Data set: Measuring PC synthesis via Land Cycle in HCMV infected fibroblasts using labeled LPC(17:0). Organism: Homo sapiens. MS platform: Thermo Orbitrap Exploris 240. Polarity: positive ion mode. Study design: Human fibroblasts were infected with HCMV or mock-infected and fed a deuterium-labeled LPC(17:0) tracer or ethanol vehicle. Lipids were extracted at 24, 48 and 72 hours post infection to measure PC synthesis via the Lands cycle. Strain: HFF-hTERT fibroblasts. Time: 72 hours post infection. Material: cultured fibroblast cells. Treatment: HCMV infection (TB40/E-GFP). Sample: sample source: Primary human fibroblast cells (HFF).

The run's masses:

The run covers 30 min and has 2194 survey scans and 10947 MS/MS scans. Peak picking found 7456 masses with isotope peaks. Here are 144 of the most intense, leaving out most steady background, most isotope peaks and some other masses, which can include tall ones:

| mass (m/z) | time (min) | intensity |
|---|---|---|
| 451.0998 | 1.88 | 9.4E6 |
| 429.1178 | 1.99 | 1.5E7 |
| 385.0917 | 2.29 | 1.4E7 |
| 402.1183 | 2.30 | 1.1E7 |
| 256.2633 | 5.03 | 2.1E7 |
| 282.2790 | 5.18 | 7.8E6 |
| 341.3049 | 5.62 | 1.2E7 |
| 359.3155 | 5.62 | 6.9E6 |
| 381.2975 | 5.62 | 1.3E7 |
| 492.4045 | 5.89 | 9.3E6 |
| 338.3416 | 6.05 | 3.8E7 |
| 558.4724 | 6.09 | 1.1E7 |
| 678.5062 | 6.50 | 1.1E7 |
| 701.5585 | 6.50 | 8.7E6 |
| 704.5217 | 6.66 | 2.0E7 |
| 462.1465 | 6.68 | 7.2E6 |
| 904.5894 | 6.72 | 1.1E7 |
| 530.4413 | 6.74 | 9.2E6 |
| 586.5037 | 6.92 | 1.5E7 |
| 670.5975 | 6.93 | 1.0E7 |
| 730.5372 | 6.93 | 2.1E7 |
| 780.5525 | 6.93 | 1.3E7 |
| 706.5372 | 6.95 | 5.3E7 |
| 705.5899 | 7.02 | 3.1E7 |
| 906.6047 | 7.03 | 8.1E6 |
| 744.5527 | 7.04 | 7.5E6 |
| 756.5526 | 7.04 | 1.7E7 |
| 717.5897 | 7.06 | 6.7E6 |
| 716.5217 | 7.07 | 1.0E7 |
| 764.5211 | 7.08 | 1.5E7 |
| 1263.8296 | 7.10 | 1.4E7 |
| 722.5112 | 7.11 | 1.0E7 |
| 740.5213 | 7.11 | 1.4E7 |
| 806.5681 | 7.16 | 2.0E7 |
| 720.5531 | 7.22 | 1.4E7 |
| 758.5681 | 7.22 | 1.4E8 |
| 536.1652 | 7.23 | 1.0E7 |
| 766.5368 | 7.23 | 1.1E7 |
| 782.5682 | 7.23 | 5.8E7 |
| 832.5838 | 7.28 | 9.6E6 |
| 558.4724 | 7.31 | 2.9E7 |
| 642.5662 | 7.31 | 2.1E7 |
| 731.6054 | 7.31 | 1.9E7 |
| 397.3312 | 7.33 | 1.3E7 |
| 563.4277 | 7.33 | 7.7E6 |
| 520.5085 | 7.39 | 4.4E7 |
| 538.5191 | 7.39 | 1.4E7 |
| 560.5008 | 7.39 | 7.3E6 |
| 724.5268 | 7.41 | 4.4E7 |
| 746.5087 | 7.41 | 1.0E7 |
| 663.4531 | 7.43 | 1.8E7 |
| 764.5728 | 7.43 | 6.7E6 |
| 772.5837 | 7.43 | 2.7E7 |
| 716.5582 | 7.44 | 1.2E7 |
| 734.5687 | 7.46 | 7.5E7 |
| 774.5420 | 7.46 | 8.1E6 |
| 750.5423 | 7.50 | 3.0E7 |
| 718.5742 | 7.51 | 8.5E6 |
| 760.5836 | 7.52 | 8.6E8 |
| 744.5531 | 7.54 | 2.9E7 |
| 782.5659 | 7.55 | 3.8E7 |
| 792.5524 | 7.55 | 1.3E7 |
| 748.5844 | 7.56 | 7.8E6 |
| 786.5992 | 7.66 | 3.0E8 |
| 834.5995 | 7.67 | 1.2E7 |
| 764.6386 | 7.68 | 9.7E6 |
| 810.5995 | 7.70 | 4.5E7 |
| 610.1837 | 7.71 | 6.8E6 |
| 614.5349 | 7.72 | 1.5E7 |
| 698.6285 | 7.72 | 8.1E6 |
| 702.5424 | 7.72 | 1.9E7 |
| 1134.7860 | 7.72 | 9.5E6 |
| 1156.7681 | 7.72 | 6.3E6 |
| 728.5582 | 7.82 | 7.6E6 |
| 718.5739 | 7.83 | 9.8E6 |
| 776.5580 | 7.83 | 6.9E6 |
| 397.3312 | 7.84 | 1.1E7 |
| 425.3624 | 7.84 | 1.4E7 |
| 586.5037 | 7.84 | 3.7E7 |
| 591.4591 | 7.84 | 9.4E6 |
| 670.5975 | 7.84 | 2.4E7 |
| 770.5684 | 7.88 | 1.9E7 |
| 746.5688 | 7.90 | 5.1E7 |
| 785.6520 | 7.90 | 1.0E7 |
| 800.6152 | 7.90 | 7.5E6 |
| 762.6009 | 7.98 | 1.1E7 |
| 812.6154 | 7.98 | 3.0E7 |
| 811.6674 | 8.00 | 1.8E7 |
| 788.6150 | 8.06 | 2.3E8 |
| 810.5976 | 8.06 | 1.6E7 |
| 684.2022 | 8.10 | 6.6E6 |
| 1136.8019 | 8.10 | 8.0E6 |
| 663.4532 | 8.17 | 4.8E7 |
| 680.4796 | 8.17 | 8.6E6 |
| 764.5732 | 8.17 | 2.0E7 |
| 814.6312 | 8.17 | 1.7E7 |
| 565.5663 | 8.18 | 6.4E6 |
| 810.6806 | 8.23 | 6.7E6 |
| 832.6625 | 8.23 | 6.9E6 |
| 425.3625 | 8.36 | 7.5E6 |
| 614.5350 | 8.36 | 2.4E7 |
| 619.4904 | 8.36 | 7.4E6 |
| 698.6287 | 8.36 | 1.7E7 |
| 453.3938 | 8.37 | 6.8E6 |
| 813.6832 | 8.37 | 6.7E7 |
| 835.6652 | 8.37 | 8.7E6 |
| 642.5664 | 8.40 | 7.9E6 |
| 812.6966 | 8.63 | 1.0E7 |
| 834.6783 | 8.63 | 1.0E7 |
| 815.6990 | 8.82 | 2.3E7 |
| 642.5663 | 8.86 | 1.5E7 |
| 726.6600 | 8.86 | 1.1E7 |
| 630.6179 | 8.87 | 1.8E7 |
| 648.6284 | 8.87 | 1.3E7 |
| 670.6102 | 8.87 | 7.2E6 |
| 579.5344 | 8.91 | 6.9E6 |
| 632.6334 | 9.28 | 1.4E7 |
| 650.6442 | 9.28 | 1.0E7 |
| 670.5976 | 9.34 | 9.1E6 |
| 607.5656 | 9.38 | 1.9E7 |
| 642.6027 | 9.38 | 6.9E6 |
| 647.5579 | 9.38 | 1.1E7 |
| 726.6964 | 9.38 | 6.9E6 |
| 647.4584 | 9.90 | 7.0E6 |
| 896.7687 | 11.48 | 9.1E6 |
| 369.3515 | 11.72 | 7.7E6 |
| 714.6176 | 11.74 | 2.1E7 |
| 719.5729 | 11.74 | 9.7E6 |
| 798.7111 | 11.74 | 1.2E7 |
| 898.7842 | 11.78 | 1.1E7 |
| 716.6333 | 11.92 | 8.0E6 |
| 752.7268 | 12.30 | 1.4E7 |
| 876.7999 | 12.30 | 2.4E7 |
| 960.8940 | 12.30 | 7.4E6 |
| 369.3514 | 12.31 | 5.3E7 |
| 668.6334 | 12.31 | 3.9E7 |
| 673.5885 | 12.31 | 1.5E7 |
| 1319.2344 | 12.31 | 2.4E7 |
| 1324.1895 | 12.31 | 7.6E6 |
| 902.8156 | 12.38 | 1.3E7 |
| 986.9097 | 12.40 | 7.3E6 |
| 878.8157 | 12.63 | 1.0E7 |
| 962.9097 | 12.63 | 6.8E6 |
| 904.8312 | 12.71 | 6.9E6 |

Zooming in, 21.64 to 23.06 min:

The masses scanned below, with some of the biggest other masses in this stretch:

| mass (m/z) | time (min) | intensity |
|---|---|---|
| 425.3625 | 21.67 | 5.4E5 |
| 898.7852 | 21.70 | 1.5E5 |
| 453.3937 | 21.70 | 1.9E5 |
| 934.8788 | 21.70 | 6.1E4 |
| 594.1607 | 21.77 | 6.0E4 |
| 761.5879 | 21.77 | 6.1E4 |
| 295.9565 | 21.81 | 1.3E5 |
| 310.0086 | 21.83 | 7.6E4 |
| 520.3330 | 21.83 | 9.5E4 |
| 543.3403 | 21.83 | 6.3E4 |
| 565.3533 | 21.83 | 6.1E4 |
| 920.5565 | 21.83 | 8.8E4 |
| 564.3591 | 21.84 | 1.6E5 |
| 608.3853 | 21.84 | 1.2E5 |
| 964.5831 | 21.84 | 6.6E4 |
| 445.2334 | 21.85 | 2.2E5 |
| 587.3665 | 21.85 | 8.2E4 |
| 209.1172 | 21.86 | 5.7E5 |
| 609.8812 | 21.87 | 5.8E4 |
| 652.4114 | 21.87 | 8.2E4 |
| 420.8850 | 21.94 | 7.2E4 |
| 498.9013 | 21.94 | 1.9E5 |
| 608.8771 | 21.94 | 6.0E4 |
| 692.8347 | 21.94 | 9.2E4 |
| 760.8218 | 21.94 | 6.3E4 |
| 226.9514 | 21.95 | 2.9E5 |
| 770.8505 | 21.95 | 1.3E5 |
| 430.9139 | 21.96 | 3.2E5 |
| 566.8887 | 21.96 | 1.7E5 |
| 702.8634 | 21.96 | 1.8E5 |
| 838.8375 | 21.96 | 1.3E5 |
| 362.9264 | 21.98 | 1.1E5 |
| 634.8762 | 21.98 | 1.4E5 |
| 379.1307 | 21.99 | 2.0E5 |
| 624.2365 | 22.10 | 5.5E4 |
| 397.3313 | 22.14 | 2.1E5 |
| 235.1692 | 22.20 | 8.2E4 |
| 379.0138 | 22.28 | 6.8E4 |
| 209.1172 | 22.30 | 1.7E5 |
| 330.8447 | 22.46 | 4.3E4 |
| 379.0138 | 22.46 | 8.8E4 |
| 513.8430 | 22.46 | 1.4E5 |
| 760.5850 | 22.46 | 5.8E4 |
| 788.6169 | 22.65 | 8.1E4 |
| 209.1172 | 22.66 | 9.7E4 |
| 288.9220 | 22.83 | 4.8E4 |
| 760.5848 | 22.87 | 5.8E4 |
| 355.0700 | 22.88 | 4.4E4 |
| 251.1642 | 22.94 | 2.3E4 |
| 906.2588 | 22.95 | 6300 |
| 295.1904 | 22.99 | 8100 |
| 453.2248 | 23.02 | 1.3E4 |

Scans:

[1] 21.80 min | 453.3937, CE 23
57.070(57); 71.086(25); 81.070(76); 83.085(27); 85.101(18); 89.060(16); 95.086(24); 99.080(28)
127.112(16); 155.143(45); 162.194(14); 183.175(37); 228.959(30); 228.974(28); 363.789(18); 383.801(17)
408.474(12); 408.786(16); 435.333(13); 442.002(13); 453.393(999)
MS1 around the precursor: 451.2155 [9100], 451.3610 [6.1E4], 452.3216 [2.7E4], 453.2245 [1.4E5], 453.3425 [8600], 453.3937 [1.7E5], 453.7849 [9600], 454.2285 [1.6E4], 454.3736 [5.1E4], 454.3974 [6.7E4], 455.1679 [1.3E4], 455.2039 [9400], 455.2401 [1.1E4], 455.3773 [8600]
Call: The ion is C28H53O4+. May be an in-source fragment. (p = 0.94).
Fragment ions: 453.393 C28H53O4+ precursor; 183.175 C12H23O+; 155.143 C10H19O+; 127.112 C8H15O+; 99.080 C6H11O+; 95.086 C7H11+; 85.101 C6H13+; 83.085 C6H11+; 81.070 C6H9+; 71.086 C5H11+; 57.070 C4H9+

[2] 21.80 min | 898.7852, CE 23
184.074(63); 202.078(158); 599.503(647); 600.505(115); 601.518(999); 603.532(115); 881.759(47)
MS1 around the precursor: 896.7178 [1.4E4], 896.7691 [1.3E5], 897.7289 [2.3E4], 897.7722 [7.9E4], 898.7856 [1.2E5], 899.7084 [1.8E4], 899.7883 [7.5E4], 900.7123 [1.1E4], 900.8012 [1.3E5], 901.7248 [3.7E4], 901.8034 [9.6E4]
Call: [M+NH4]+ of TG 54:5, C57H100O6 (rule-based lipid annotation).
Fragment ions: 881.759 C57H101O6+ (NH3 lost); 601.518 C39H69O4+; 599.503 C39H67O4+; 202.078 C16H10+•

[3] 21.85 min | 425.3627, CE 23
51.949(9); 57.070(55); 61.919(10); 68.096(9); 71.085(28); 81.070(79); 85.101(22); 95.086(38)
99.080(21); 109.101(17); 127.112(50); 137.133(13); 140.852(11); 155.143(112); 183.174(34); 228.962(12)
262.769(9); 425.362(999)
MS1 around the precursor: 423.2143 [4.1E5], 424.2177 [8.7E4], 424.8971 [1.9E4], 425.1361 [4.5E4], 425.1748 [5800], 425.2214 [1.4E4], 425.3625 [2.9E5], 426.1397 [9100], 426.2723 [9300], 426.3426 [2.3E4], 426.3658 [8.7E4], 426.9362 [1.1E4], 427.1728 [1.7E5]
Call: The ion is C26H49O4+. May be an in-source fragment. (p = 1.00).
Fragment ions: 425.362 C26H49O4+ precursor; 183.174 C12H23O+; 155.143 C10H19O+; 137.133 C10H17+; 127.112 C8H15O+; 109.101 C8H13+; 99.080 C6H11O+; 95.086 C7H11+; 85.101 C6H13+; 81.070 C6H9+; 71.085 C5H11+; 57.070 C4H9+

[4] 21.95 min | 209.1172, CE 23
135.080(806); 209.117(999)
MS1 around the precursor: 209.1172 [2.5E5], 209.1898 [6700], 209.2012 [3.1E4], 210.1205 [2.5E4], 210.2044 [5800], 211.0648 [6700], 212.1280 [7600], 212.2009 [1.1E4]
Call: The ion is C12H17O3+. (p = 0.96).
Fragment ions: 209.117 C12H17O3+ precursor; 135.080 C9H11O+ (C3H6O2 lost)

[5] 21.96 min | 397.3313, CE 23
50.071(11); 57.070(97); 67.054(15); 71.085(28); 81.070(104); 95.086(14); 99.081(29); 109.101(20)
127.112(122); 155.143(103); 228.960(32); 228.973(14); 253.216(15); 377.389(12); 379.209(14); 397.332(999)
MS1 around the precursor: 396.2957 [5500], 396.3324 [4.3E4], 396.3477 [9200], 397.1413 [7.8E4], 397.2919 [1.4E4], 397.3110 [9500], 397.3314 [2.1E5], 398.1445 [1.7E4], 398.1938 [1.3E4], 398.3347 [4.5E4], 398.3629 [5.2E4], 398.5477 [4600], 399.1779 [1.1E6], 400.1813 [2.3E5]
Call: The ion is C24H45O4+. May be an in-source fragment. (p = 0.99).
Fragment ions: 397.332 C24H45O4+ precursor; 253.216 C16H29O2+ (C8H16O2 lost); 155.143 C10H19O+; 127.112 C8H15O+; 109.101 C8H13+; 99.081 C6H11O+; 95.086 C7H11+; 81.070 C6H9+; 71.085 C5H11+; 67.054 C5H7+; 57.070 C4H9+

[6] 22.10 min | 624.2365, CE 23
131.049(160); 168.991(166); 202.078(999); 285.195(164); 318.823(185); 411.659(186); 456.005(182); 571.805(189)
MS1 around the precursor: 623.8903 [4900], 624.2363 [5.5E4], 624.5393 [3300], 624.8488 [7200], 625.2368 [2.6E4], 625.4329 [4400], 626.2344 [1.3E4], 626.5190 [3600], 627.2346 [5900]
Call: Ranked ion formulas (unconfirmed): C32H38N3O8S+, score 0.10.

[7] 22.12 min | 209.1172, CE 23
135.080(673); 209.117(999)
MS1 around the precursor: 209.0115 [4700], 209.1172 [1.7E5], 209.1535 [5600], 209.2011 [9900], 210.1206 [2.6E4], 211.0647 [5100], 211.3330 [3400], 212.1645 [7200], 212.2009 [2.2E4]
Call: The ion is C12H17O3+. (p = 0.92).
Fragment ions: 209.117 C12H17O3+ precursor; 135.080 C9H11O+ (C3H6O2 lost)

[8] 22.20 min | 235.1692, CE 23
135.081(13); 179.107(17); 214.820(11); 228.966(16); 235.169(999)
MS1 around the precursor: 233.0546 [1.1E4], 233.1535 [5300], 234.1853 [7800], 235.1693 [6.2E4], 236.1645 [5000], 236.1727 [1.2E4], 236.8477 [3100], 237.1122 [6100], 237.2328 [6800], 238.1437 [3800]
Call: The ion is C15H23O2+. (p = 0.95).
Fragment ions: 235.169 C15H23O2+ precursor; 179.107 C11H15O2+ (C4H8 lost); 135.081 C9H11O+ (C6H12O lost)

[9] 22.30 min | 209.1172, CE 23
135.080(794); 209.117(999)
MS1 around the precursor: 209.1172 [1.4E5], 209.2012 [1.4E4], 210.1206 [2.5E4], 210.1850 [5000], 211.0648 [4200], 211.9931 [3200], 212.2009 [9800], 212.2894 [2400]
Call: The ion is C12H17O3+. (p = 0.92).
Fragment ions: 209.117 C12H17O3+ precursor; 135.080 C9H11O+ (C3H6O2 lost)

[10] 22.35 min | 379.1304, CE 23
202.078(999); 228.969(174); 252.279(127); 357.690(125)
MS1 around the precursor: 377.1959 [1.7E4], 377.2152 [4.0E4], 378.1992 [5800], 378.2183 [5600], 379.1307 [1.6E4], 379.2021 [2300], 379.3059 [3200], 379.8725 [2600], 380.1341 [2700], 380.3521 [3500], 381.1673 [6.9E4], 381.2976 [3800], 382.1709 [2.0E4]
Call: The ion is C21H24KO4+. Another ion of the same compound would help confirm this. (p = 0.92).
Fragment ions: 202.078 C16H10+•

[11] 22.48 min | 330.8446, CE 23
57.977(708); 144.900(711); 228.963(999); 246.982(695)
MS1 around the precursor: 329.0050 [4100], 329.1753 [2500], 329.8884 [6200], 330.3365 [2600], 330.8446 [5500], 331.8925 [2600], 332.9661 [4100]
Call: Likely inorganic or metal-containing ion. (p = 0.65)

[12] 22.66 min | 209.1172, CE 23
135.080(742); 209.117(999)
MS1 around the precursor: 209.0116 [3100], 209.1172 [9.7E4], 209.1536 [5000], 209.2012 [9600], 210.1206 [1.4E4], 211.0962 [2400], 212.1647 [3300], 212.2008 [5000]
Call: The ion is C12H17O3+. (p = 0.92).
Chance of each structure for C12H16O3 [M+H]+: ethyl 2-(4-methoxyphenyl)propanoate, CCOC(=O)C(C)c1ccc(OC)cc1: 14%; something else: 86%
Fragment ions: 209.117 C12H17O3+ precursor; 135.080 C9H11O+ (C3H6O2 lost)

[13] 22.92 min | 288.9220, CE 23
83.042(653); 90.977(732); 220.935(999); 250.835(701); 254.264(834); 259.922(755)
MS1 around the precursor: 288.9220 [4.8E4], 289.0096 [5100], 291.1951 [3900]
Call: Likely inorganic or metal-containing ion. (p = 0.65)

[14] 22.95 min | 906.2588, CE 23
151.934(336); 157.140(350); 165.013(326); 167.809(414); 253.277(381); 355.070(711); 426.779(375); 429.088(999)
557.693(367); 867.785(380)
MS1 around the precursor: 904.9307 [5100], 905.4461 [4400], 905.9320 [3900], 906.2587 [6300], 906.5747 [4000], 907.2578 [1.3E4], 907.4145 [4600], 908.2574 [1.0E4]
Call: Likely siloxane background ion. A better scan would help confirm this. (p = 0.93) The spectrum may be mixed.

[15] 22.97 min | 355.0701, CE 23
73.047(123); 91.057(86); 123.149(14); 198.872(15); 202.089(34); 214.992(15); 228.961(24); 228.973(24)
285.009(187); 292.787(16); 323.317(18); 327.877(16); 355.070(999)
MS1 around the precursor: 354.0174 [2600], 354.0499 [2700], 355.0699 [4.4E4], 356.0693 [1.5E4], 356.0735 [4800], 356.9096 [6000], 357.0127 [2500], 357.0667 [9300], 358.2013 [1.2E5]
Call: Likely siloxane background ion. (p = 0.95)

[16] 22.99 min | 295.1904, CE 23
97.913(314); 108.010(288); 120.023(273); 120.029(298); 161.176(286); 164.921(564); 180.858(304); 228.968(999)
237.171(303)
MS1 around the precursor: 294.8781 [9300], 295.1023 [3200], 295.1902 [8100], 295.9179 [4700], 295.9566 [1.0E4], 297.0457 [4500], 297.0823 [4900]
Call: Ion formula probably C17H27O4+. Another ion of the same compound would help confirm this. Some main peaks are unassigned, so the spectrum may be mixed. The spectrum may be mixed.

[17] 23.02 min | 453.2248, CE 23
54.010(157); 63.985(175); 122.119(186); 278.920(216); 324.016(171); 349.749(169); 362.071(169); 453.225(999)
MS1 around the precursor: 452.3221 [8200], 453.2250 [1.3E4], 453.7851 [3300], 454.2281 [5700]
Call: Ion formula probably C25H34NaO6+. Another ion of the same compound would help confirm this.

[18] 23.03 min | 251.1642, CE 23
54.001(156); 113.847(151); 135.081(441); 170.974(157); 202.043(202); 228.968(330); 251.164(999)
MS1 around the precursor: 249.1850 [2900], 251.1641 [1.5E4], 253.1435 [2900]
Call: Ion formula probably C15H23O3+.

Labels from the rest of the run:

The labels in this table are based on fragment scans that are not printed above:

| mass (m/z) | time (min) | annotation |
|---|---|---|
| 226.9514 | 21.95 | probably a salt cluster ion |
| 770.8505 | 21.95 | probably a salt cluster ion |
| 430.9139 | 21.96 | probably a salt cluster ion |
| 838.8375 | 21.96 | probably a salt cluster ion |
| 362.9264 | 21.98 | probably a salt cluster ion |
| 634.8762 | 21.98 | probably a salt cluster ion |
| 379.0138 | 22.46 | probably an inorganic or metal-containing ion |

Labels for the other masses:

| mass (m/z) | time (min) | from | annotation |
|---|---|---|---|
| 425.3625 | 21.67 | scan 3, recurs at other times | C26H49O4+ (perhaps background, or a peak's tail) |
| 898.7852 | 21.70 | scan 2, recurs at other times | TG 54:5, C57H100O6 [M+NH4]+ (perhaps background, or a peak's tail) |
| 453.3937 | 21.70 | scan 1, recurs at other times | C28H53O4+ (perhaps background, or a peak's tail) |
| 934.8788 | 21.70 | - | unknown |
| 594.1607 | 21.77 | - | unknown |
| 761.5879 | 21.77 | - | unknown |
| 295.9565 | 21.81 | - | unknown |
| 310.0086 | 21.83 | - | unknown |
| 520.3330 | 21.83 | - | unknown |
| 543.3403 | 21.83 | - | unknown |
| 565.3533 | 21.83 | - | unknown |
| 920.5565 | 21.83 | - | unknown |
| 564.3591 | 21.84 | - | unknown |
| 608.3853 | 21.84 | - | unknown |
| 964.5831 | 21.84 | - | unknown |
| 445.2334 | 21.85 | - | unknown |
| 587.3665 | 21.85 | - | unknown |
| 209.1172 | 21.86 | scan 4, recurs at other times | C12H17O3+ (perhaps background, or a peak's tail) |
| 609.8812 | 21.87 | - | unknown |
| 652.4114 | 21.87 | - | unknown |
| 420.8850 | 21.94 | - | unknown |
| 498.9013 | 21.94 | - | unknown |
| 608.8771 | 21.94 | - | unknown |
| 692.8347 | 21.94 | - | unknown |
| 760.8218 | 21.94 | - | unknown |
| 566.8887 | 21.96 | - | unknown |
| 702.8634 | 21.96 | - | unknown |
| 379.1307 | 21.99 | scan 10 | probably C21H24KO4+ |
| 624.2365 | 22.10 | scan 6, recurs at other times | unknown (perhaps background, or a peak's tail) |
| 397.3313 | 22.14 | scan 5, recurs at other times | C24H45O4+ (perhaps background, or a peak's tail) |
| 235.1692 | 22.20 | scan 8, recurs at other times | C15H23O2+ (perhaps background, or a peak's tail) |
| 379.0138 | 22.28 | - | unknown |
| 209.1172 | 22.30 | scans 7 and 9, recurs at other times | C12H17O3+ (perhaps background, or a peak's tail) |
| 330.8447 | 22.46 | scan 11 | probably an inorganic or metal-containing ion |
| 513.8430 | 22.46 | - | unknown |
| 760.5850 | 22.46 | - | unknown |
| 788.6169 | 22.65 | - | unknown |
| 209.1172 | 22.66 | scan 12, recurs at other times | C12H17O3+ (perhaps background, or a peak's tail) |
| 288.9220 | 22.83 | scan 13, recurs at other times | probably an inorganic or metal-containing ion (perhaps background, or a peak's tail) |
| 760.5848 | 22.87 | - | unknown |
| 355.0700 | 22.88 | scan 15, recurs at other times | probably a siloxane background ion (perhaps background, or a peak's tail) |
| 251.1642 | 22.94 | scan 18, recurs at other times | tentatively C15H23O3+ (perhaps background, or a peak's tail) |
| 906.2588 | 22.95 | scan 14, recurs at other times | probably a siloxane background ion (perhaps background, or a peak's tail) |
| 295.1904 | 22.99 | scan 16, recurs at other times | tentatively C17H27O4+ (the spectrum may be mixed) (perhaps background, or a peak's tail) |
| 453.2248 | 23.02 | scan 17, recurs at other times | tentatively C25H34NaO6+ (perhaps background, or a peak's tail) |